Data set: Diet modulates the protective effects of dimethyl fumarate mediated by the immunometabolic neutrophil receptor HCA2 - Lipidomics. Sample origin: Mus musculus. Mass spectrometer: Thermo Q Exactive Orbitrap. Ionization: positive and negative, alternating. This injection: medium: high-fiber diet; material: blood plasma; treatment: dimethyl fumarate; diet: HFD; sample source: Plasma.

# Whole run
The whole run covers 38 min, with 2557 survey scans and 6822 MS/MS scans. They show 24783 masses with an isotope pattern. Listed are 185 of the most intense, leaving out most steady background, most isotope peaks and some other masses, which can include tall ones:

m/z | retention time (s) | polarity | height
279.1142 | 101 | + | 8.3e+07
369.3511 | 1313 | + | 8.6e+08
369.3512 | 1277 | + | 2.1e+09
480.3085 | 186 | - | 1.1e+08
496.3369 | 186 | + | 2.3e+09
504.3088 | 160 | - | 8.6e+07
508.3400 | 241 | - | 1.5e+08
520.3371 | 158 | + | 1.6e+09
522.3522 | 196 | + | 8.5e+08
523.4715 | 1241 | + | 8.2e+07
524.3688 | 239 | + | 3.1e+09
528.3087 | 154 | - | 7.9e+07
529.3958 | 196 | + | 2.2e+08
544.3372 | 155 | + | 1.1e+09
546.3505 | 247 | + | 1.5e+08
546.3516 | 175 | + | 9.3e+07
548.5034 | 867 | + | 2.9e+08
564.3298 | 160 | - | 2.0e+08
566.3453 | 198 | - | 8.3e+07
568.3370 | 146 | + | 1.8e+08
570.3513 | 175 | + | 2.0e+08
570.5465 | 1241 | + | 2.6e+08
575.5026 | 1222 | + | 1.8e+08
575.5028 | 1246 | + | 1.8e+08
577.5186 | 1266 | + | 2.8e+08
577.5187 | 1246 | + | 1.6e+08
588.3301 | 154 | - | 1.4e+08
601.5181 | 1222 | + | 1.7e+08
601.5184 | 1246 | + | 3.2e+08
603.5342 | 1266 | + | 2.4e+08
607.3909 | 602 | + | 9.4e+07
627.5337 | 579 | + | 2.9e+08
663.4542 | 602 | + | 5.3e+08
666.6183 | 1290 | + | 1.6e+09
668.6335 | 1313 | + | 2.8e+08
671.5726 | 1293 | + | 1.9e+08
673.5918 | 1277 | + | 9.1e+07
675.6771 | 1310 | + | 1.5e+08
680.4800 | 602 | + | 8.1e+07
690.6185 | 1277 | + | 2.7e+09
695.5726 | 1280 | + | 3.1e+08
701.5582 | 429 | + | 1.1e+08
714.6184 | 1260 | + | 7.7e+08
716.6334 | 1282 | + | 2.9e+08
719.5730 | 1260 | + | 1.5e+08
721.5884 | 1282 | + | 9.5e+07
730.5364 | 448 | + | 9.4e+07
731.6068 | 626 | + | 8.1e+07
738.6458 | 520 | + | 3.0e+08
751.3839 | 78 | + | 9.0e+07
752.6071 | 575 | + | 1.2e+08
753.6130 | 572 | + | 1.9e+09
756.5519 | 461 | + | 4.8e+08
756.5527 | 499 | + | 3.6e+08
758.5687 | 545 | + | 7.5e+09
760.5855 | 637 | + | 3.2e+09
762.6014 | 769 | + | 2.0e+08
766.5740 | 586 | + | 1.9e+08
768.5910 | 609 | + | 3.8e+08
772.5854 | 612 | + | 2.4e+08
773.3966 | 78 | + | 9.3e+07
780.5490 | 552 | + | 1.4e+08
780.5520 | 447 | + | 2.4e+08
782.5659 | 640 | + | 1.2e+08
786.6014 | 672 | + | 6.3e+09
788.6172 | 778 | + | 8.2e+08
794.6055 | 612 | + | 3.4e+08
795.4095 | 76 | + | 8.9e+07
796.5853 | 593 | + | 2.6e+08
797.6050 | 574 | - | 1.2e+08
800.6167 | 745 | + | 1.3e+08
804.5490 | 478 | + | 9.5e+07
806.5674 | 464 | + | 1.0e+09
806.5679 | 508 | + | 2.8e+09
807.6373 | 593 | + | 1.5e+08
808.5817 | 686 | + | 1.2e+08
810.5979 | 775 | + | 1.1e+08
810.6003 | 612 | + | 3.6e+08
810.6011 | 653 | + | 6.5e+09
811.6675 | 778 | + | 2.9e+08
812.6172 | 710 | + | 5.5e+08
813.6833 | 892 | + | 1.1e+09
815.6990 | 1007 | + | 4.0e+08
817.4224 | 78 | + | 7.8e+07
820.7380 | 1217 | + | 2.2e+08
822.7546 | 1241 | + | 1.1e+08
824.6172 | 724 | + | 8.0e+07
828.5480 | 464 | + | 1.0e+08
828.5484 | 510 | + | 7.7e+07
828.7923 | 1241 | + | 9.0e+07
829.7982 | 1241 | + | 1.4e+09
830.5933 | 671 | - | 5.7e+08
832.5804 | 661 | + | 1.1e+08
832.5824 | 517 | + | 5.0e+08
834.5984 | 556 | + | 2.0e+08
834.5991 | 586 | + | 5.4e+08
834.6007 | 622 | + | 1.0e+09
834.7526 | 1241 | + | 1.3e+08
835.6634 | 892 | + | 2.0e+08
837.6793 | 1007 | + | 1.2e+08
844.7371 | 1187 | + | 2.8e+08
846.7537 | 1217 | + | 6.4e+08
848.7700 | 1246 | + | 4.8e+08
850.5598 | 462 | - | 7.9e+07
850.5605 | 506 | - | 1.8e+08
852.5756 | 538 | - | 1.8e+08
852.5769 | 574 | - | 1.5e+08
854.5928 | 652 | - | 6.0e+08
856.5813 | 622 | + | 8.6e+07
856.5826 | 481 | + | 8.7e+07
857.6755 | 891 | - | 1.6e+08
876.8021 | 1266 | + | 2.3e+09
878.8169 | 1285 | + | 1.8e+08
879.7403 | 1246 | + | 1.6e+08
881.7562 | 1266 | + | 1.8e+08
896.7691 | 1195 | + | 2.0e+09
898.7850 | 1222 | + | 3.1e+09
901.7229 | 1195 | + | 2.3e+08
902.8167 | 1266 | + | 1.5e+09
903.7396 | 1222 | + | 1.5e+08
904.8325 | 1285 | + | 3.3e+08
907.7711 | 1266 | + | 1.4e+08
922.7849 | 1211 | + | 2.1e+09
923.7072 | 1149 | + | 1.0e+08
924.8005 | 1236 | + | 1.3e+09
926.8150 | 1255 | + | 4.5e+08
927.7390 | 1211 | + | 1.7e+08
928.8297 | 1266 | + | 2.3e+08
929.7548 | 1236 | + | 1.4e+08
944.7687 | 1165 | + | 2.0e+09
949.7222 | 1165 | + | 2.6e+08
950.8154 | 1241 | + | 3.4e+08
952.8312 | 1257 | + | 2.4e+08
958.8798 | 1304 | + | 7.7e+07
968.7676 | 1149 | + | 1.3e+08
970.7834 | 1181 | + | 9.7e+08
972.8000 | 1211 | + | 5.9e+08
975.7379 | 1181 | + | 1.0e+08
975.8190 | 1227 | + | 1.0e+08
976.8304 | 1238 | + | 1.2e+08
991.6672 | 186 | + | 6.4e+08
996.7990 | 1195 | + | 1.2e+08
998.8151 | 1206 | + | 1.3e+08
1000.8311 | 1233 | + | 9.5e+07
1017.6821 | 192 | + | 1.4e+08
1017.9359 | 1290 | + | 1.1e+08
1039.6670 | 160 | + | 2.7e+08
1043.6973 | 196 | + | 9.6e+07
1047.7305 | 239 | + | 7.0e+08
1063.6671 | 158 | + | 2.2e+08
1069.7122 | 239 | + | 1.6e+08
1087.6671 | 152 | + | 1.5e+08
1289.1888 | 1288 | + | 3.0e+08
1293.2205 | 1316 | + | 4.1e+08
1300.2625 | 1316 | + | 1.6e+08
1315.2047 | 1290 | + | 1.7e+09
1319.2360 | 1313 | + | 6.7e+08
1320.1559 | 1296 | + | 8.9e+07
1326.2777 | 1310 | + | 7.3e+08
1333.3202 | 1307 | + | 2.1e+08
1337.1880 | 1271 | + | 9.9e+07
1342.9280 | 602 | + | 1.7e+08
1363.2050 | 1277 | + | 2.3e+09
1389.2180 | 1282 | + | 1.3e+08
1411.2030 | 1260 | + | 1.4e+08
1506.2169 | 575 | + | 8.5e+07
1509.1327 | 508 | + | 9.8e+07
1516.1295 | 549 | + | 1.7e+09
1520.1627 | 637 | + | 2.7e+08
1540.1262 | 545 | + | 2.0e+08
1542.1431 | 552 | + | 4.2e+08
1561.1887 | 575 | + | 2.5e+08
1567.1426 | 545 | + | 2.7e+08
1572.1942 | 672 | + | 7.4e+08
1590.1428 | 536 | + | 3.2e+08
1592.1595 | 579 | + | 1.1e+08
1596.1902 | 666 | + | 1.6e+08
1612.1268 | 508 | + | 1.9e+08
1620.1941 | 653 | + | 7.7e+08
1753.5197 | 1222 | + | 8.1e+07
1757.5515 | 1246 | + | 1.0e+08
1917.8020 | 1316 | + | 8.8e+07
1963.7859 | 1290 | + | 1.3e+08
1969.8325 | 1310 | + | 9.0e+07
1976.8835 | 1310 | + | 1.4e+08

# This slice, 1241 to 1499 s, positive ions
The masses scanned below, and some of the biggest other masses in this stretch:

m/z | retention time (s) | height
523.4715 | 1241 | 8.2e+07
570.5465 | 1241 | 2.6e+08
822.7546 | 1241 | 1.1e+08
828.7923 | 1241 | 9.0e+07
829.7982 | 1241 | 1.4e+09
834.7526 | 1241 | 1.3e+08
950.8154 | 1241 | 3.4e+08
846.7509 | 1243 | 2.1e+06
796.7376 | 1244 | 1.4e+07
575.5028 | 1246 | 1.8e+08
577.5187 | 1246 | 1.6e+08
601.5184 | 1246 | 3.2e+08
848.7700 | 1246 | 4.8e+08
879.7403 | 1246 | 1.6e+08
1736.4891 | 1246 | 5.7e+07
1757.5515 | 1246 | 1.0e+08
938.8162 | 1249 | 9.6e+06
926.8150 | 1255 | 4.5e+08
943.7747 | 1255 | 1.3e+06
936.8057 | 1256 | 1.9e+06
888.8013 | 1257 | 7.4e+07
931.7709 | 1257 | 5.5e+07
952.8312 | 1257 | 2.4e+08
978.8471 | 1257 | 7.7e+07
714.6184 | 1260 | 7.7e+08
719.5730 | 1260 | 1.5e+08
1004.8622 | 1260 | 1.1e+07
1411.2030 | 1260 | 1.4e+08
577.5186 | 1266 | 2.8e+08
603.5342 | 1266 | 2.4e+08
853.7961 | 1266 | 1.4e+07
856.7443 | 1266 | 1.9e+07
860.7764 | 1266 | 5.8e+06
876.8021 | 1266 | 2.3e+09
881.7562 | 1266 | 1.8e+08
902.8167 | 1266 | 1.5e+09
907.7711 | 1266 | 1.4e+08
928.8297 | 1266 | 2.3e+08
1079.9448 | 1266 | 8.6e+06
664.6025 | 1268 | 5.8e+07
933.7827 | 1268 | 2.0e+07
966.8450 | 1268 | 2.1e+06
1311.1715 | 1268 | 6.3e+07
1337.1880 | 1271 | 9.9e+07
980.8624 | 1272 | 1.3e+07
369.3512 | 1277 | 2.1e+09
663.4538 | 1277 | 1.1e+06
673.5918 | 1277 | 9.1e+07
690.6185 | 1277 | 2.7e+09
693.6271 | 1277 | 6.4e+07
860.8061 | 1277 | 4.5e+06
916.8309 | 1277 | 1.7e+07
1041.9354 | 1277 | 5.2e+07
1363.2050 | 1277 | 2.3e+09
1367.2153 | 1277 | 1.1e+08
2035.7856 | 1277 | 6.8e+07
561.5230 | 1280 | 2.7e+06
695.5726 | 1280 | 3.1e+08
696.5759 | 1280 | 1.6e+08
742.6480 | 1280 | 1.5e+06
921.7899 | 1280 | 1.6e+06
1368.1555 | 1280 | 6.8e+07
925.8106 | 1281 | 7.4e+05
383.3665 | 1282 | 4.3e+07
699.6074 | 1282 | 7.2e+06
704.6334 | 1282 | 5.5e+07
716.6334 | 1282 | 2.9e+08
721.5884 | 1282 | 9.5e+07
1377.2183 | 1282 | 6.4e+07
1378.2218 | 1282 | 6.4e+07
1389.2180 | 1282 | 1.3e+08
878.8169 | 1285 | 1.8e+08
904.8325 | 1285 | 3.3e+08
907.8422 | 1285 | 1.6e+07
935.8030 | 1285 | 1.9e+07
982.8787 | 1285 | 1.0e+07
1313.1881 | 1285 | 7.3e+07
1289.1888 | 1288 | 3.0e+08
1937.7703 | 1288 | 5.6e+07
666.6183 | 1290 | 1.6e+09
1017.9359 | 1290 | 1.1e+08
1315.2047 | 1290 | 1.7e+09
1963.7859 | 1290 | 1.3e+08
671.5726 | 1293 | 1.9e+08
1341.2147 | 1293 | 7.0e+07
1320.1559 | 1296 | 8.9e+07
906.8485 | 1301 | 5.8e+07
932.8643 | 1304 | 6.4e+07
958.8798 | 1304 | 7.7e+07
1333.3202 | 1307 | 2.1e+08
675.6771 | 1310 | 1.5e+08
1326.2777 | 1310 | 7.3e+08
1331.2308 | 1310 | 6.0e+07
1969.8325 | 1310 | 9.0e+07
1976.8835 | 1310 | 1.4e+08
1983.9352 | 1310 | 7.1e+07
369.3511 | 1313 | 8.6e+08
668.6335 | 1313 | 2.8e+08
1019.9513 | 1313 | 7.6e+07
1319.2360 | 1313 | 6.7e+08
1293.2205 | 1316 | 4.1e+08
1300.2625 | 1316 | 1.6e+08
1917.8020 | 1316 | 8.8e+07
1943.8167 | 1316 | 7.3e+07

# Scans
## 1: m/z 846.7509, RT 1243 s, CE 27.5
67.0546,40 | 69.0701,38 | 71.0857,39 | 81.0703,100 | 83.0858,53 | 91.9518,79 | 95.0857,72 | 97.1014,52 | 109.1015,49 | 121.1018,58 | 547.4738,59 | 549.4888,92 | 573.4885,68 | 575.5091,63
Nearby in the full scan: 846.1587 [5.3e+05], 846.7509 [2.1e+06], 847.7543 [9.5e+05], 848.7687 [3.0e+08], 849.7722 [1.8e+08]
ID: Ion C53H100NO6+, likely [M+NH4]+ of C53H96O6; structure open.
Peaks: 575.5091 C37H67O4+; 573.4885 C37H65O4+; 549.4888 C35H65O4+; 547.4738 C35H63O4+; 121.1018 C9H13+; 109.1015 C8H13+; 97.1014 C7H13+; 95.0857 C7H11+; 83.0858 C6H11+; 81.0703 C6H9+; 71.0857 C5H11+; 69.0701 C5H9+; 67.0546 C5H7+

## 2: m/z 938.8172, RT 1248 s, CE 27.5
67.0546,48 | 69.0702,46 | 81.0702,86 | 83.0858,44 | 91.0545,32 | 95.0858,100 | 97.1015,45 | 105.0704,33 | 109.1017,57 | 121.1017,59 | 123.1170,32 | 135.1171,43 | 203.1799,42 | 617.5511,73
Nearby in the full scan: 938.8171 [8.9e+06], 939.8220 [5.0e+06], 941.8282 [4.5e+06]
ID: Lipid: TG 57:6 (C60H104O6, [M+NH4]+).
Peaks: 617.5511 C40H73O4+; 203.1799 C15H23+; 135.1171 C10H15+; 123.1170 C9H15+; 121.1017 C9H13+; 109.1017 C8H13+; 105.0704 C8H9+; 97.1015 C7H13+; 95.0858 C7H11+; 91.0545 C7H7+; 83.0858 C6H11+; 81.0702 C6H9+; 69.0702 C5H9+; 67.0546 C5H7+

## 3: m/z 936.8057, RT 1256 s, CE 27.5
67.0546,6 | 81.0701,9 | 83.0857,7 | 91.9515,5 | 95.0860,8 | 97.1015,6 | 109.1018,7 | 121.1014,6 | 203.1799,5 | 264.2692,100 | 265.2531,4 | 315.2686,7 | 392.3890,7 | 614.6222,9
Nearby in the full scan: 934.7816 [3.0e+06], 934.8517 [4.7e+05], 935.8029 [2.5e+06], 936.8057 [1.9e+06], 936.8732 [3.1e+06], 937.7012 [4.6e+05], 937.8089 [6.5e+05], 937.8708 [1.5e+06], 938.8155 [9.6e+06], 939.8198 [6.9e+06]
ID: Composition C58H107NNaO6+; not identified further. This ion alone may not settle the call.
Peaks: 264.2692 C18H34N+; 203.1799 C15H23+; 121.1014 C9H13+; 109.1018 C8H13+; 97.1015 C7H13+; 95.0860 C7H11+; 83.0857 C6H11+; 81.0701 C6H9+; 67.0546 C5H7+

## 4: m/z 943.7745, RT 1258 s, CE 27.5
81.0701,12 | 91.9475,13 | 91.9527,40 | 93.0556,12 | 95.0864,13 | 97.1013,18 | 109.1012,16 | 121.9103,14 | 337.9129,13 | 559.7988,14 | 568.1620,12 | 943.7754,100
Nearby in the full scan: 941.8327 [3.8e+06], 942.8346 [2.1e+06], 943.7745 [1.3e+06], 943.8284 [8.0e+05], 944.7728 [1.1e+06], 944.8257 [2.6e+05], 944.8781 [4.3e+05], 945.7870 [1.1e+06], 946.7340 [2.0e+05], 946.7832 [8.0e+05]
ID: Elutes with scan 2, and the two masses fit one molecule, C60H104O6, as [M+NH4]+ there and [M+Na]+ here. That would make the ion C60H104NaO6+.

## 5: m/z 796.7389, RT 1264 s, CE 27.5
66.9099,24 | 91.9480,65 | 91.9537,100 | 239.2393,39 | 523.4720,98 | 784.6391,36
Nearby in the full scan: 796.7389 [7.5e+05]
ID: Best ion formula, uncertain: C49H98NO6+. Some main peaks are unassigned, so the spectrum may be mixed.

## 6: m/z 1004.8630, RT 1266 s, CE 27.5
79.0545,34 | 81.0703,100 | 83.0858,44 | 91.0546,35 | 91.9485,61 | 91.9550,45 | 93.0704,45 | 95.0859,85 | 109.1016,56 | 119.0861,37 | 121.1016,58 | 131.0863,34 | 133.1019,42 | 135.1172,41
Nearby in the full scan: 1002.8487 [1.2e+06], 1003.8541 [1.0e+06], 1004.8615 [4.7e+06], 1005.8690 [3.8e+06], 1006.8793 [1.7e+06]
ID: Ion C65H114NO6+, likely [M+NH4]+ of C65H110O6; structure open. Likely class: Glycerolipids.
Peaks: 135.1172 C10H15+; 133.1019 C10H13+; 131.0863 C10H11+; 121.1016 C9H13+; 119.0861 C9H11+; 109.1016 C8H13+; 95.0859 C7H11+; 93.0704 C7H9+; 91.0546 C7H7+; 83.0858 C6H11+; 81.0703 C6H9+; 79.0545 C6H7+

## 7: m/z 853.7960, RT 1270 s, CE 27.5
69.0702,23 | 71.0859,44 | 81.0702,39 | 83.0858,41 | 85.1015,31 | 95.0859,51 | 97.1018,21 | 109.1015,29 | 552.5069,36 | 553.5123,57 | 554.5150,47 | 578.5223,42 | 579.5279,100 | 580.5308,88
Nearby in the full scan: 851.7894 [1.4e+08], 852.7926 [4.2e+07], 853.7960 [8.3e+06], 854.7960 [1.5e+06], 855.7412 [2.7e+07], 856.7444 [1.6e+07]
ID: Composition C52H105N2O6+; not identified further. This ion alone may not settle the call.
Peaks: 580.5308 C36H70NO4+; 554.5150 C34H68NO4+; 109.1015 C8H13+; 97.1018 C7H13+; 95.0859 C7H11+; 85.1015 C6H13+; 83.0858 C6H11+; 81.0702 C6H9+; 71.0859 C5H11+; 69.0702 C5H9+

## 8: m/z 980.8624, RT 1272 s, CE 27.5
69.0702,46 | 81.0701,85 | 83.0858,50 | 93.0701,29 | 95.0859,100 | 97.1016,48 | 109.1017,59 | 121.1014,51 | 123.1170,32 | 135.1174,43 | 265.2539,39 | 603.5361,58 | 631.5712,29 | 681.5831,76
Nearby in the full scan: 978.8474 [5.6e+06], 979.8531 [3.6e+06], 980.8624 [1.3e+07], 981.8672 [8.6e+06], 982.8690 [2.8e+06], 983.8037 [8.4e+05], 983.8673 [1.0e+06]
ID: Composition C63H114NO6+; not identified further.
Peaks: 681.5831 C45H77O4+; 603.5361 C39H71O4+; 265.2539 C18H33O+; 135.1174 C10H15+; 123.1170 C9H15+; 121.1014 C9H13+; 109.1017 C8H13+; 97.1016 C7H13+; 95.0859 C7H11+; 93.0701 C7H9+; 83.0858 C6H11+; 81.0701 C6H9+; 69.0702 C5H9+

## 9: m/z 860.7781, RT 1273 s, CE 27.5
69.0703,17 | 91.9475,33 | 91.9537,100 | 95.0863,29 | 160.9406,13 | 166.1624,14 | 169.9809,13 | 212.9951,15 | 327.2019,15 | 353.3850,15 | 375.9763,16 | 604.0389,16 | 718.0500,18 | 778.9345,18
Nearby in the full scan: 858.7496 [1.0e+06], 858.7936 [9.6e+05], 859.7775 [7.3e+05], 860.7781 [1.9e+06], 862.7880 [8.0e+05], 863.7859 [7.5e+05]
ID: Composition C55H103O6+; not identified further. What was isolated is the M+1 isotope of that ion.

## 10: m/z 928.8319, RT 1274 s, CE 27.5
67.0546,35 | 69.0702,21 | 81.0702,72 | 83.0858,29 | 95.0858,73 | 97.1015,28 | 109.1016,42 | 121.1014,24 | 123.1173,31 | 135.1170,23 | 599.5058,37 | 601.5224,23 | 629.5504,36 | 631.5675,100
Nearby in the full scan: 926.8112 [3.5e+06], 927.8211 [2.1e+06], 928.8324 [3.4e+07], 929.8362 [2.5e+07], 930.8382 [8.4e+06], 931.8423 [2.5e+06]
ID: Level 3: TG 56:4 | C59H106O6 | [M+NH4]+.
Peaks: 631.5675 C41H75O4+; 629.5504 C41H73O4+; 601.5224 C39H69O4+; 599.5058 C39H67O4+; 135.1170 C10H15+; 123.1173 C9H15+; 121.1014 C9H13+; 109.1016 C8H13+; 97.1015 C7H13+; 95.0858 C7H11+; 83.0858 C6H11+; 81.0702 C6H9+; 69.0702 C5H9+; 67.0546 C5H7+

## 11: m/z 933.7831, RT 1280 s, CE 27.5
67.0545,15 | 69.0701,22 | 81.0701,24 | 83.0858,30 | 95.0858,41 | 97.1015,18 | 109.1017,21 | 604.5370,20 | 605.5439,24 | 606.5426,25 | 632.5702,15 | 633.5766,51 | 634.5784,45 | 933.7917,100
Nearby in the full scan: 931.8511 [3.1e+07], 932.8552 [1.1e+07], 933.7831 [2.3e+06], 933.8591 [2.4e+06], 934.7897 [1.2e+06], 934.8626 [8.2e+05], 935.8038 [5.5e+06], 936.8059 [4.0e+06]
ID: Appears at about the same time as scan 10, and together they fit one molecule, C59H106O6, as [M+NH4]+ there and [M+Na]+ here. So this ion is probably C59H106NaO6+.
Peaks: 933.7917 C59H106NaO6+ (precursor); 633.5766 C39H78NaO4+; 606.5426 C42H70O2+•; 109.1017 C8H13+; 97.1015 C7H13+; 95.0858 C7H11+; 83.0858 C6H11+; 81.0701 C6H9+; 69.0701 C5H9+; 67.0545 C5H7+

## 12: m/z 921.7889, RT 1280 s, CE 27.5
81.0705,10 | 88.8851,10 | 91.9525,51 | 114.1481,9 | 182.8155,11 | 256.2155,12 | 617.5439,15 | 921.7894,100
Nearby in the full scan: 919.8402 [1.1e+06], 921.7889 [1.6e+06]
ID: Best ion formula, uncertain: C60H105O6+. A better scan would help confirm this.

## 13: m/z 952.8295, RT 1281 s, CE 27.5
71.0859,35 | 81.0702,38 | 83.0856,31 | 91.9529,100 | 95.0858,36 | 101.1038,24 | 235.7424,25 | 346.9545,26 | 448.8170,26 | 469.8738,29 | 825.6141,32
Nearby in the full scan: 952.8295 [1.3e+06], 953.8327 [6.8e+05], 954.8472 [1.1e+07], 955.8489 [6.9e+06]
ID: Best ion formula, uncertain: C61H110NO6+. Some main peaks are unassigned, so the spectrum may be mixed.

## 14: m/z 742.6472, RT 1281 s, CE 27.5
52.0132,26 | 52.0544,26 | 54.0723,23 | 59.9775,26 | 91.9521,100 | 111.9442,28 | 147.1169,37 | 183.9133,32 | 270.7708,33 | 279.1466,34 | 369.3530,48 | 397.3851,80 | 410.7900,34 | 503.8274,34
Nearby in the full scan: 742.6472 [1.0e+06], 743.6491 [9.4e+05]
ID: Composition C51H84NO2+; not identified further. A better scan would help confirm this. Some main peaks are unassigned, so the spectrum may be mixed.

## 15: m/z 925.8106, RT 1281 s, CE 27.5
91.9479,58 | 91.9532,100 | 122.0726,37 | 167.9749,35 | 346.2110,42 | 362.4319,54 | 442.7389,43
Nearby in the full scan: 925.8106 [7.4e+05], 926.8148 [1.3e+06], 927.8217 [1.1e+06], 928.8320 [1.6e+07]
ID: Best ion formula, uncertain: C59H106NO6+. What was isolated is the M+1 isotope of that ion.

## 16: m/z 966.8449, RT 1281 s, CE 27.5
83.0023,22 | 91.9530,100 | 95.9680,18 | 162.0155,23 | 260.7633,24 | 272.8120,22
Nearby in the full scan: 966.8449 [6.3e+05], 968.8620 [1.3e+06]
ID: Best ion formula, uncertain: C62H112NO6+. A better scan would help confirm this. Some main peaks are unassigned, so the spectrum may be mixed.

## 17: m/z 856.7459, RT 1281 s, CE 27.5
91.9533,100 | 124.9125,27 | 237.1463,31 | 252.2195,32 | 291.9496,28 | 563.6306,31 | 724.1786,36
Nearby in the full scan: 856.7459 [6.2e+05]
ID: Best ion formula, uncertain: C55H99O6+. What was isolated is the M+1 isotope of that ion.

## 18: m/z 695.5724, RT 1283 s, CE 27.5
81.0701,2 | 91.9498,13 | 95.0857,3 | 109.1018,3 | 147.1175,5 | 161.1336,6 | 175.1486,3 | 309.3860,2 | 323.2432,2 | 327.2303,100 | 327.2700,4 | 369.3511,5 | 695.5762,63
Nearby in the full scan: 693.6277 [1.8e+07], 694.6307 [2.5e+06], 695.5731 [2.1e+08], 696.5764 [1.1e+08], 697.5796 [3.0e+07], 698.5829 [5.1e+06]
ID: Tentatively the lipid CE 20:4 (C47H76O2, [M+Na]+).
Peaks: 695.5762 C47H76NaO2+ (precursor); 327.2303 C20H32NaO2+; 161.1336 C12H17+; 147.1175 C11H15+

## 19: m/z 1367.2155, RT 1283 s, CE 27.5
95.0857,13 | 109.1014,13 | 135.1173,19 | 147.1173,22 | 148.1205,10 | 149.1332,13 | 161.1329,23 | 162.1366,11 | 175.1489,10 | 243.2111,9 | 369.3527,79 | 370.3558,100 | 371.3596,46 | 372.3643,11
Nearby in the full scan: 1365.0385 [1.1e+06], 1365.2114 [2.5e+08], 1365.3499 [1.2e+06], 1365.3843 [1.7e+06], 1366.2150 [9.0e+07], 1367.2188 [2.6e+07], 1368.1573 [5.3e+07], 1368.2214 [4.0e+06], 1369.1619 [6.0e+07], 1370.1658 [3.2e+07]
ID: Low-mass fragments fit 161.1329 C12H17+, 149.1332 C11H17+, 147.1173 C11H15+, 135.1173 C10H15+, 109.1014 C8H13+, 95.0857 C7H11+. No confident formula. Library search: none.

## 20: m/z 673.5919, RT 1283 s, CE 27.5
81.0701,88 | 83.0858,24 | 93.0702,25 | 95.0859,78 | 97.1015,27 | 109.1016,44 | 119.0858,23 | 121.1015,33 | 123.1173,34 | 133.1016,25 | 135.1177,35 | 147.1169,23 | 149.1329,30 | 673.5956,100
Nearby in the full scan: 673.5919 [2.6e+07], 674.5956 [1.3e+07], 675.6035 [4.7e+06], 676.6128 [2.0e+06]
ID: Appears at about the same time as scan 18, and together they fit one molecule, C47H76O2, as [M+Na]+ there and [M+H]+ here. Probably CE 20:4, C47H76O2, as [M+H]+.
Peaks: 673.5956 C47H77O2+ (precursor); 149.1329 C11H17+; 147.1169 C11H15+; 135.1177 C10H15+; 133.1016 C10H13+; 123.1173 C9H15+; 121.1015 C9H13+; 119.0858 C9H11+; 109.1016 C8H13+; 97.1015 C7H13+; 95.0859 C7H11+; 93.0702 C7H9+; 83.0858 C6H11+; 81.0701 C6H9+

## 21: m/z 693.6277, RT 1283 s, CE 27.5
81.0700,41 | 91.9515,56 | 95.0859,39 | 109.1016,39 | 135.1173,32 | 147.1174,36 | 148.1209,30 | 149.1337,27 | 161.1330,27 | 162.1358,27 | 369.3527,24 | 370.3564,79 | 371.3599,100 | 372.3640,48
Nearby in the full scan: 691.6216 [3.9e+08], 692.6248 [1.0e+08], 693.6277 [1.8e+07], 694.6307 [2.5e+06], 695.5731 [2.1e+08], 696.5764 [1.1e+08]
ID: Low-mass fragments fit 161.1330 C12H17+, 149.1337 C11H17+, 147.1174 C11H15+, 135.1173 C10H15+, 109.1016 C8H13+, 95.0859 C7H11+, 81.0700 C6H9+. No confident formula. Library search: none.

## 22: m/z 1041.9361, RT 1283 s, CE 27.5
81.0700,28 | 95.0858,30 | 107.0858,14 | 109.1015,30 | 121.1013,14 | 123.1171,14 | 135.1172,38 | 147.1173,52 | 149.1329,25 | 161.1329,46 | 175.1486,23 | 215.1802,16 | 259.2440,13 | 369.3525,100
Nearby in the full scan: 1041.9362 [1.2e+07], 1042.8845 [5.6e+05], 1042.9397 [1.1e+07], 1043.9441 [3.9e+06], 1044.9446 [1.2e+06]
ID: Low-mass fragments fit 161.1329 C12H17+, 149.1329 C11H17+, 147.1173 C11H15+, 135.1172 C10H15+, 123.1171 C9H15+, 121.1013 C9H13+, 109.1015 C8H13+, 107.0858 C8H11+, 95.0858 C7H11+, 81.0700 C6H9+. No confident formula. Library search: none.

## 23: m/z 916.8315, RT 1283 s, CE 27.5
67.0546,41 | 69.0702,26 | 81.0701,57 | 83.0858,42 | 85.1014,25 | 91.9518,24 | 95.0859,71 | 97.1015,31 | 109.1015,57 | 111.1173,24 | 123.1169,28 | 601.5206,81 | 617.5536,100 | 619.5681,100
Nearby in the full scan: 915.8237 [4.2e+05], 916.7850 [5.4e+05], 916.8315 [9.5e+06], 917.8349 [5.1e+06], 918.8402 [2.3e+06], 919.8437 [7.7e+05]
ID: Lipid: TG 55:3 (C58H106O6, [M+NH4]+).
Peaks: 619.5681 C40H75O4+; 617.5536 C40H73O4+; 601.5206 C39H69O4+; 123.1169 C9H15+; 111.1173 C8H15+; 109.1015 C8H13+; 97.1015 C7H13+; 95.0859 C7H11+; 85.1014 C6H13+; 83.0858 C6H11+; 81.0701 C6H9+; 69.0702 C5H9+; 67.0546 C5H7+

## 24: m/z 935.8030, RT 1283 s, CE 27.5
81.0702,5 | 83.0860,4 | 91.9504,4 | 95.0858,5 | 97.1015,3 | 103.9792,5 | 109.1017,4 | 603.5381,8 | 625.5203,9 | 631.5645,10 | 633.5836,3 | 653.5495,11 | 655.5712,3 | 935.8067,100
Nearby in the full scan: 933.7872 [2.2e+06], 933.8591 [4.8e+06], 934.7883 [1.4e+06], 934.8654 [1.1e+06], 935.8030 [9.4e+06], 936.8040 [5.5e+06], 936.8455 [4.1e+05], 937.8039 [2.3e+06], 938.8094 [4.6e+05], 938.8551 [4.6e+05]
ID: Best ion formula, uncertain: C61H107O6+.
Peaks: 935.8067 C61H107O6+ (precursor); 655.5712 C43H75O4+; 653.5495 C43H73O4+; 633.5836 C41H77O4+; 631.5645 C41H75O4+; 625.5203 C41H69O4+; 603.5381 C39H71O4+; 109.1017 C8H13+; 97.1015 C7H13+; 95.0858 C7H11+; 83.0860 C6H11+; 81.0702 C6H9+

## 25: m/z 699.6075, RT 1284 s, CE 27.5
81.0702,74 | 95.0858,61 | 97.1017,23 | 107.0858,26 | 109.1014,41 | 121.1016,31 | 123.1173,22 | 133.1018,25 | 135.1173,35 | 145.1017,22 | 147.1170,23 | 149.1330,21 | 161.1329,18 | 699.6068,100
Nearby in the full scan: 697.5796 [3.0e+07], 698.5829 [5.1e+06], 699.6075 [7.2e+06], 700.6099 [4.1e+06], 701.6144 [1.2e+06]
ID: Best ion formula, uncertain: C49H79O2+. This ion alone may not settle the call.
Peaks: 699.6068 C49H79O2+ (precursor); 161.1329 C12H17+; 149.1330 C11H17+; 147.1170 C11H15+; 145.1017 C11H13+; 135.1173 C10H15+; 133.1018 C10H13+; 123.1173 C9H15+; 121.1016 C9H13+; 109.1014 C8H13+; 107.0858 C8H11+; 97.1017 C7H13+; 95.0858 C7H11+; 81.0702 C6H9+

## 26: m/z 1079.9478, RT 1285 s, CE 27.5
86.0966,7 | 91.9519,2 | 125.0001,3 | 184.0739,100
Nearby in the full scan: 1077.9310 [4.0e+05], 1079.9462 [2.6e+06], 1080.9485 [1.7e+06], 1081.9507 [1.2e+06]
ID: Best ion formula, uncertain: C65H128N2O7P+.
Peaks: 184.0739 C5H15NO4P+; 86.0966 C5H12N+

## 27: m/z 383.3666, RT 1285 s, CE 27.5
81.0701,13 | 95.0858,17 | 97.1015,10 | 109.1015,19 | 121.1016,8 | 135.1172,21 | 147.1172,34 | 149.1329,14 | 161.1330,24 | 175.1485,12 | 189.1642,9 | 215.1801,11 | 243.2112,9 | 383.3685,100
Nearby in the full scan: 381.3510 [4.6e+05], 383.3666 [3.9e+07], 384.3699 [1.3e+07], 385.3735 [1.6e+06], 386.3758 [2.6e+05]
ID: Composition C28H47+; not identified further. Likely class: Steroids and steroid derivatives.
Peaks: 383.3685 C28H47+ (precursor); 243.2112 C18H27+; 215.1801 C16H23+; 189.1642 C14H21+; 175.1485 C13H19+; 161.1330 C12H17+; 149.1329 C11H17+; 147.1172 C11H15+; 135.1172 C10H15+; 121.1016 C9H13+; 109.1015 C8H13+; 97.1015 C7H13+; 95.0858 C7H11+; 81.0701 C6H9+

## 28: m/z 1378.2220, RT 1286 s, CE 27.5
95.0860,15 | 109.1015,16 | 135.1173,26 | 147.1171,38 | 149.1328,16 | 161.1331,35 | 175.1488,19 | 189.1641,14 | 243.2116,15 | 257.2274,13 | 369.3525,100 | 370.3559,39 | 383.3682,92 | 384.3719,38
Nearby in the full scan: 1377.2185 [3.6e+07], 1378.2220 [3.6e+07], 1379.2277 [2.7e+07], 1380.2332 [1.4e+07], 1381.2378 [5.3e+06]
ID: Low-mass fragments fit 161.1331 C12H17+, 149.1328 C11H17+, 147.1171 C11H15+, 135.1173 C10H15+, 109.1015 C8H13+, 95.0860 C7H11+. No confident formula. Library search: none.

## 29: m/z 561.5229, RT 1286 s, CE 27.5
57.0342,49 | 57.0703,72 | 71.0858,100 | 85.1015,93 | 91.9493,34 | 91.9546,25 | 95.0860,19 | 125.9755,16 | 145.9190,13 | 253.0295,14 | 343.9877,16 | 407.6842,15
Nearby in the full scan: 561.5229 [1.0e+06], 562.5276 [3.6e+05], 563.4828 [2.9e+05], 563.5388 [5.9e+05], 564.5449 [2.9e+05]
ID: Best ion formula, uncertain: C37H69O3+. This ion alone may not settle the call.
Peaks: 95.0860 C7H11+; 85.1015 C6H13+; 71.0858 C5H11+; 57.0703 C4H9+; 57.0342 C3H5O+

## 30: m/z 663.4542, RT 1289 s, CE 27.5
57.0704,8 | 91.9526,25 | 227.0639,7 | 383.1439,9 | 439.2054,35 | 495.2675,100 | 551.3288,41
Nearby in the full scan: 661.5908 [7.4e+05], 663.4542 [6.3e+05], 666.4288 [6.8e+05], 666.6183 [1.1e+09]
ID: Likely Tris(2,4-di-tert-butylphenyl)phosphate, CC(C)(C)c1ccc(OP(=O)(Oc2ccc(C(C)(C)C)cc2C(C)(C)C)Oc2ccc(C(C)(C)C)cc2C(C)(C)C)c(C(C)(C)C)c1 or a close isomer (C42H63O4P, [M+H]+). Likely class: Organic phosphoric acids and derivatives.
Possible structures for C42H63O4P [M+H]+ (probability): Tris(2,4-di-tert-butylphenyl)phosphate, CC(C)(C)c1ccc(OP(=O)(Oc2ccc(C(C)(C)C)cc2C(C)(C)C)Oc2ccc(C(C)(C)C)cc2C(C)(C)C)c(C(C)(C)C)c1 (47%); tris(3,5-ditert-butylphenyl) phosphate, CC(C)(C)c1cc(OP(=O)(Oc2cc(C(C)(C)C)cc(C(C)(C)C)c2)Oc2cc(C(C)(C)C)cc(C(C)(C)C)c2)cc(C(C)(C)C)c1 (4%); something else (49%)
Peaks: 551.3288 C34H48O4P+; 495.2675 C30H40O4P+; 439.2054 C26H32O4P+; 383.1439 C22H24O4P+; 57.0704 C4H9+

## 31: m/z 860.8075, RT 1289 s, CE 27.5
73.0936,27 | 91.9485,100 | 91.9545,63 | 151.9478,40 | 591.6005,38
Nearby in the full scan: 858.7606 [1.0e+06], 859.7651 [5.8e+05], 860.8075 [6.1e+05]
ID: Best ion formula, uncertain: C55H106NO5+. A better scan would help confirm this. Some main peaks are unassigned, so the spectrum may be mixed.

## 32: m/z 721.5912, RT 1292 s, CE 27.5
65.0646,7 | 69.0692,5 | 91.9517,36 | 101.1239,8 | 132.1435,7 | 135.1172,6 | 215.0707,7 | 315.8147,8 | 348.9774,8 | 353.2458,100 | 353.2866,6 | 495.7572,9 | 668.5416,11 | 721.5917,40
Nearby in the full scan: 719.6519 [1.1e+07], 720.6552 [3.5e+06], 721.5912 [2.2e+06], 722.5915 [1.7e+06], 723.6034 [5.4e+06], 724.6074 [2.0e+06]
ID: Probably CE 22:5, C49H78O2, as [M+Na]+. This ion alone may not settle the call.
Peaks: 721.5917 C49H78NaO2+ (precursor); 353.2866 C25H37O+; 353.2458 C22H34NaO2+; 135.1172 C10H15+; 69.0692 C5H9+

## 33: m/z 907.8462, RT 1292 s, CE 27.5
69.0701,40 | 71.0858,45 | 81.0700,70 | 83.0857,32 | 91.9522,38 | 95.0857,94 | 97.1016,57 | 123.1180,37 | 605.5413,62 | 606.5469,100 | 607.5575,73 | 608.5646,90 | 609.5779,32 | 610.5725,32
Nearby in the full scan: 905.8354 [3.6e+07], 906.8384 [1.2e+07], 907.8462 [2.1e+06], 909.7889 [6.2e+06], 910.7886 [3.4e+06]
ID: Composition C56H111N2O6+; not identified further. This ion alone may not settle the call.
Peaks: 608.5646 C38H74NO4+; 606.5469 C38H72NO4+; 605.5413 C38H71NO4+•; 123.1180 C9H15+; 97.1016 C7H13+; 95.0857 C7H11+; 83.0857 C6H11+; 81.0700 C6H9+; 71.0858 C5H11+; 69.0701 C5H9+

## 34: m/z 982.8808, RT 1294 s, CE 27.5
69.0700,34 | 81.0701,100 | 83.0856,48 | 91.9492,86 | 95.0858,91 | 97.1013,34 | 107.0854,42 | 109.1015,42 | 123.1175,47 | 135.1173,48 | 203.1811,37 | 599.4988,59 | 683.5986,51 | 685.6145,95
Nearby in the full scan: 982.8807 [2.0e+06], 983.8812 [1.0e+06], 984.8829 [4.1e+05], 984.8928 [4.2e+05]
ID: Composition C63H116NO6+; not identified further.
Peaks: 685.6145 C45H81O4+; 683.5986 C45H79O4+; 203.1811 C15H23+; 135.1173 C10H15+; 123.1175 C9H15+; 109.1015 C8H13+; 107.0854 C8H11+; 97.1013 C7H13+; 95.0858 C7H11+; 83.0856 C6H11+; 81.0701 C6H9+; 69.0700 C5H9+

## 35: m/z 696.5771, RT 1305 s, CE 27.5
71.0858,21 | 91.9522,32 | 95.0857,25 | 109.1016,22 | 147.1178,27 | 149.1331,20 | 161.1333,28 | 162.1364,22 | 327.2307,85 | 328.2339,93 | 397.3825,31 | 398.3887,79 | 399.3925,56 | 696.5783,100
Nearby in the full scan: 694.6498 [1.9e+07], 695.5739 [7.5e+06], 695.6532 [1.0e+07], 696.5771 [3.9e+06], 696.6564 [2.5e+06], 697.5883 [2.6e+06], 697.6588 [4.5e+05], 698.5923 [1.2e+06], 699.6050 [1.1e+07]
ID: Best ion formula, uncertain: C47H76NaO2+. What was isolated is the M+1 isotope of that ion.

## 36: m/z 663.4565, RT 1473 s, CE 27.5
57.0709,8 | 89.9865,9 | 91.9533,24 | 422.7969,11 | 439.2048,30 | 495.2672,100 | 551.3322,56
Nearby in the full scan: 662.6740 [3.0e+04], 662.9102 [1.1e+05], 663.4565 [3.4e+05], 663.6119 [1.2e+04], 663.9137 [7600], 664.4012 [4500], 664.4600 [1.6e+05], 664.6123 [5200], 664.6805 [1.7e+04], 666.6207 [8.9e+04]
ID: Likely Tris(2,4-di-tert-butylphenyl)phosphate, CC(C)(C)c1ccc(OP(=O)(Oc2ccc(C(C)(C)C)cc2C(C)(C)C)Oc2ccc(C(C)(C)C)cc2C(C)(C)C)c(C(C)(C)C)c1 or a close isomer (C42H63O4P, [M+H]+).
Possible structures for C42H63O4P [M+H]+ (probability): Tris(2,4-di-tert-butylphenyl)phosphate, CC(C)(C)c1ccc(OP(=O)(Oc2ccc(C(C)(C)C)cc2C(C)(C)C)Oc2ccc(C(C)(C)C)cc2C(C)(C)C)c(C(C)(C)C)c1 (38%); tris(3,5-ditert-butylphenyl) phosphate, CC(C)(C)c1cc(OP(=O)(Oc2cc(C(C)(C)C)cc(C(C)(C)C)c2)Oc2cc(C(C)(C)C)cc(C(C)(C)C)c2)cc(C(C)(C)C)c1 (4%); something else (58%)
Peaks: 551.3322 C34H48O4P+; 495.2672 C30H40O4P+; 439.2048 C26H32O4P+; 57.0709 C4H9+

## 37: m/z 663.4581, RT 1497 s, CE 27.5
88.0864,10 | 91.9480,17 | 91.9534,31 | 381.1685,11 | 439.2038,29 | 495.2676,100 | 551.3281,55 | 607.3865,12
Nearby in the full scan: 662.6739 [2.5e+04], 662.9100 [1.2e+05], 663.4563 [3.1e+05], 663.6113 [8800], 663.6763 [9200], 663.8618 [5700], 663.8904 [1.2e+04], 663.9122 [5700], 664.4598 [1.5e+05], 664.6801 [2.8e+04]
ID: Likely Tris(2,4-di-tert-butylphenyl)phosphate, CC(C)(C)c1ccc(OP(=O)(Oc2ccc(C(C)(C)C)cc2C(C)(C)C)Oc2ccc(C(C)(C)C)cc2C(C)(C)C)c(C(C)(C)C)c1 or a close isomer (C42H63O4P, [M+H]+).
Possible structures for C42H63O4P [M+H]+ (probability): Tris(2,4-di-tert-butylphenyl)phosphate, CC(C)(C)c1ccc(OP(=O)(Oc2ccc(C(C)(C)C)cc2C(C)(C)C)Oc2ccc(C(C)(C)C)cc2C(C)(C)C)c(C(C)(C)C)c1 (37%); tris(3,5-ditert-butylphenyl) phosphate, CC(C)(C)c1cc(OP(=O)(Oc2cc(C(C)(C)C)cc(C(C)(C)C)c2)Oc2cc(C(C)(C)C)cc(C(C)(C)C)c2)cc(C(C)(C)C)c1 (4%); something else (59%)
Peaks: 551.3281 C34H48O4P+; 495.2676 C30H40O4P+; 439.2038 C26H32O4P+

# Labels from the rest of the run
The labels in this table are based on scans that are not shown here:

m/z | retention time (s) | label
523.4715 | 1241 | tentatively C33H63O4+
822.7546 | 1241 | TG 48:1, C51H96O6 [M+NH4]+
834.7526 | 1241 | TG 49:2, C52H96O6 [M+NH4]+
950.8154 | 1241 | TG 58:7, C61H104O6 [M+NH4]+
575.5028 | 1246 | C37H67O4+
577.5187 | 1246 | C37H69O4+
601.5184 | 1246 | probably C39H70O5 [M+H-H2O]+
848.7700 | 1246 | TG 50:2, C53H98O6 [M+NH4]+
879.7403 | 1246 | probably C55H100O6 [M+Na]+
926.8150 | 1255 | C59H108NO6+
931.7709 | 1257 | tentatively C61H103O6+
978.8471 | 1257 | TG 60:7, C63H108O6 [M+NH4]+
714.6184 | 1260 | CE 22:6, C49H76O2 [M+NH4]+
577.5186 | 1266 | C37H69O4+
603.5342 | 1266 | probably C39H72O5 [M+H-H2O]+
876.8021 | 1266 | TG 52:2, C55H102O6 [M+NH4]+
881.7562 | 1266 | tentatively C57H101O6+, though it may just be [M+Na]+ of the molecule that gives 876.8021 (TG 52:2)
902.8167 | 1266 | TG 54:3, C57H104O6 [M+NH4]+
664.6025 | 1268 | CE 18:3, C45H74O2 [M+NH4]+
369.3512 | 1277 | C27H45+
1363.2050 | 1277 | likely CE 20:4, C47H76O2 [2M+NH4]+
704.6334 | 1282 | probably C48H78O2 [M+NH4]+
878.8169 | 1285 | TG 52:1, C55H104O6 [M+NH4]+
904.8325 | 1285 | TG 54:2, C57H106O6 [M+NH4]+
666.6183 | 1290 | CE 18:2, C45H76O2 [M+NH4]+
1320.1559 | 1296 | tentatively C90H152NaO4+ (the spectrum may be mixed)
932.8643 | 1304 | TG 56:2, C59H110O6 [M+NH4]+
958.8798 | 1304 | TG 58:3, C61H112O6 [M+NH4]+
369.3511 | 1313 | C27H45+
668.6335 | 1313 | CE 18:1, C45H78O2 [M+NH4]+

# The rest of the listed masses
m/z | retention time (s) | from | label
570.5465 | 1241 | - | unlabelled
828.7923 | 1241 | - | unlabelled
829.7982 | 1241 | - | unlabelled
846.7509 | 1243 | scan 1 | probably C53H96O6 [M+NH4]+
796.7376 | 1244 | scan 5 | tentatively C49H98NO6+ (the spectrum may be mixed)
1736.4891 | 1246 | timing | probably [2M+Na]+ of the molecule that gives 879.7403 (C55H100O6)
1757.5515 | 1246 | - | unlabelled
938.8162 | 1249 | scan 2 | TG 57:6, C60H104O6 [M+NH4]+
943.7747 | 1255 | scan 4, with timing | probably [M+Na]+ of the molecule that gives 938.8162 (TG 57:6)
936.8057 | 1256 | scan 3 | probably C58H107NNaO6+
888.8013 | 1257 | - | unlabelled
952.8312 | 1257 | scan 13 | tentatively C61H110NO6+ (the spectrum may be mixed)
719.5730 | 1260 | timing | probably [M+Na]+ of the molecule that gives 714.6184 (CE 22:6)
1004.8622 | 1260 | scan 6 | probably C65H110O6 [M+NH4]+
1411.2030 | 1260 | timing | probably [2M+NH4]+ of the molecule that gives 714.6184 (CE 22:6)
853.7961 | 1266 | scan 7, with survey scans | probably an isotope peak of 850.7861, and not the ion that its scan alone suggests
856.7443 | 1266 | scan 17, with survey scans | probably an isotope peak of 855.7415
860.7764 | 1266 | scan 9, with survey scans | probably an isotope peak of 859.7741
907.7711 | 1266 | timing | probably [M+Na]+ of the molecule that gives 902.8167 (TG 54:3)
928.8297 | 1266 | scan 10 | TG 56:4, C59H106O6 [M+NH4]+
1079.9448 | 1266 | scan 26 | tentatively C65H128N2O7P+
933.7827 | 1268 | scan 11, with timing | probably [M+Na]+ of the molecule that gives 928.8297 (TG 56:4)
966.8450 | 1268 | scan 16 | tentatively C62H112NO6+ (the spectrum may be mixed)
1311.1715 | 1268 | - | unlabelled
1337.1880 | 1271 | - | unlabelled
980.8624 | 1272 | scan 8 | C63H114NO6+
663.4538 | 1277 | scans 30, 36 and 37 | likely Tris(2,4-di-tert-butylphenyl)phosphate or an isomer, C42H63O4P [M+H]+, usually a lab contaminant
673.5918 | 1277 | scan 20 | likely CE 20:4, C47H76O2 [M+H]+
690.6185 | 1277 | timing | probably [M+NH4]+ of the molecule that gives 673.5918 (likely CE 20:4)
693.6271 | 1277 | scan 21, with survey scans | probably an isotope peak of 690.6185
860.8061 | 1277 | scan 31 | tentatively C55H106NO5+ (the spectrum may be mixed)
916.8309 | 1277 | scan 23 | TG 55:3, C58H106O6 [M+NH4]+
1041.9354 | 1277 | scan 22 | unlabelled
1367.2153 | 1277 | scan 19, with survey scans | probably an isotope peak of 1363.2050
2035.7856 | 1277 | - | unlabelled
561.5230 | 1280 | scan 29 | tentatively C37H69O3+
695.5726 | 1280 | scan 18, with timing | probably [M+Na]+ of the molecule that gives 673.5918 (likely CE 20:4)
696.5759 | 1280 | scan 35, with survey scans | probably an isotope peak of 695.5726
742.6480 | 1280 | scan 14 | probably C51H84NO2+ (the spectrum may be mixed)
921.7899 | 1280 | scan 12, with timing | tentatively C60H105O6+, though it may just be [M+Na]+ of the molecule that gives 916.8309 (TG 55:3)
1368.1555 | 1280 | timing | probably [2M+Na]+ of the molecule that gives 673.5918 (likely CE 20:4)
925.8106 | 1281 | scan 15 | perhaps an isotope peak of C59H106NO6+
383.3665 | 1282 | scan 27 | C28H47+
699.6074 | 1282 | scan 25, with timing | probably [M+H]+ of the molecule that gives 721.5884 (likely CE 22:5)
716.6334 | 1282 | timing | probably [M+NH4]+ of the molecule that gives 721.5884 (likely CE 22:5)
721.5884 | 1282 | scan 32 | likely CE 22:5, C49H78O2 [M+Na]+
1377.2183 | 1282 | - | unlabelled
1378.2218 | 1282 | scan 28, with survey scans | probably an isotope peak of 1377.2183
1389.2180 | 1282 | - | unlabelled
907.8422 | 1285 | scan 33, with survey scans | probably an isotope peak of 904.8325, and not the ion that its scan alone suggests
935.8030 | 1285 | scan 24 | tentatively C61H107O6+
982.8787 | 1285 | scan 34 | C63H116NO6+
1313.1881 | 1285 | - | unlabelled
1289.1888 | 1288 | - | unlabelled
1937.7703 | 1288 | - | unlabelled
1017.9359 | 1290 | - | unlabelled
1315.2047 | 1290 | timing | probably [2M+NH4]+ of the molecule that gives 666.6183 (CE 18:2)
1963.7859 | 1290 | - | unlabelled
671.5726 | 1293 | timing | probably [M+Na]+ of the molecule that gives 666.6183 (CE 18:2)
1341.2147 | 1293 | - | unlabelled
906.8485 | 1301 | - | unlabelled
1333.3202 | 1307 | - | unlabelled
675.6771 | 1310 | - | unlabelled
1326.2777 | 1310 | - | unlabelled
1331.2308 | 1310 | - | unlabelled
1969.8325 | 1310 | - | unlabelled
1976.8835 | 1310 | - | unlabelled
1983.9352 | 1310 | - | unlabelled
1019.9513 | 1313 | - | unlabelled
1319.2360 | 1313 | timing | probably [2M+NH4]+ of the molecule that gives 668.6335 (CE 18:1)
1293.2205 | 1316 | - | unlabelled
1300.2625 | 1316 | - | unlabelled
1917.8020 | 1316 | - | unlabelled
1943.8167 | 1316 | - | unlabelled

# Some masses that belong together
- At 1246 s, 2 masses probably come from one molecule, C55H100O6: 879.7403 [M+Na]+ and 1736.4891 [2M+Na]+.
- At 1249 s, 2 masses probably come from one molecule, TG 57:6 (C60H104O6): 938.8162 [M+NH4]+ and 943.7747 [M+Na]+.
- At 1260 s, 3 masses probably come from one molecule, CE 22:6 (C49H76O2): 714.6184 [M+NH4]+, 719.5730 [M+Na]+ and 1411.2030 [2M+NH4]+.
- At 1266 s, 2 masses probably come from one molecule, TG 56:4 (C59H106O6): 928.8297 [M+NH4]+ and 933.7827 [M+Na]+.
- At 1266 s, 2 masses probably come from one molecule, TG 54:3 (C57H104O6): 902.8167 [M+NH4]+ and 907.7711 [M+Na]+.
- At 1277 s, 4 masses probably come from one molecule, likely CE 20:4 (C47H76O2): 673.5918 [M+H]+, 695.5726 [M+Na]+, 690.6185 [M+NH4]+ and 1368.1555 [2M+Na]+.
- At 1282 s, 3 masses probably come from one molecule, likely CE 22:5 (C49H78O2): 721.5884 [M+Na]+, 699.6074 [M+H]+ and 716.6334 [M+NH4]+.
- At 1290 s, 3 masses probably come from one molecule, CE 18:2 (C45H76O2): 666.6183 [M+NH4]+, 671.5726 [M+Na]+ and 1315.2047 [2M+NH4]+.
- At 1313 s, 2 masses probably come from one molecule, CE 18:1 (C45H78O2): 668.6335 [M+NH4]+ and 1319.2360 [2M+NH4]+.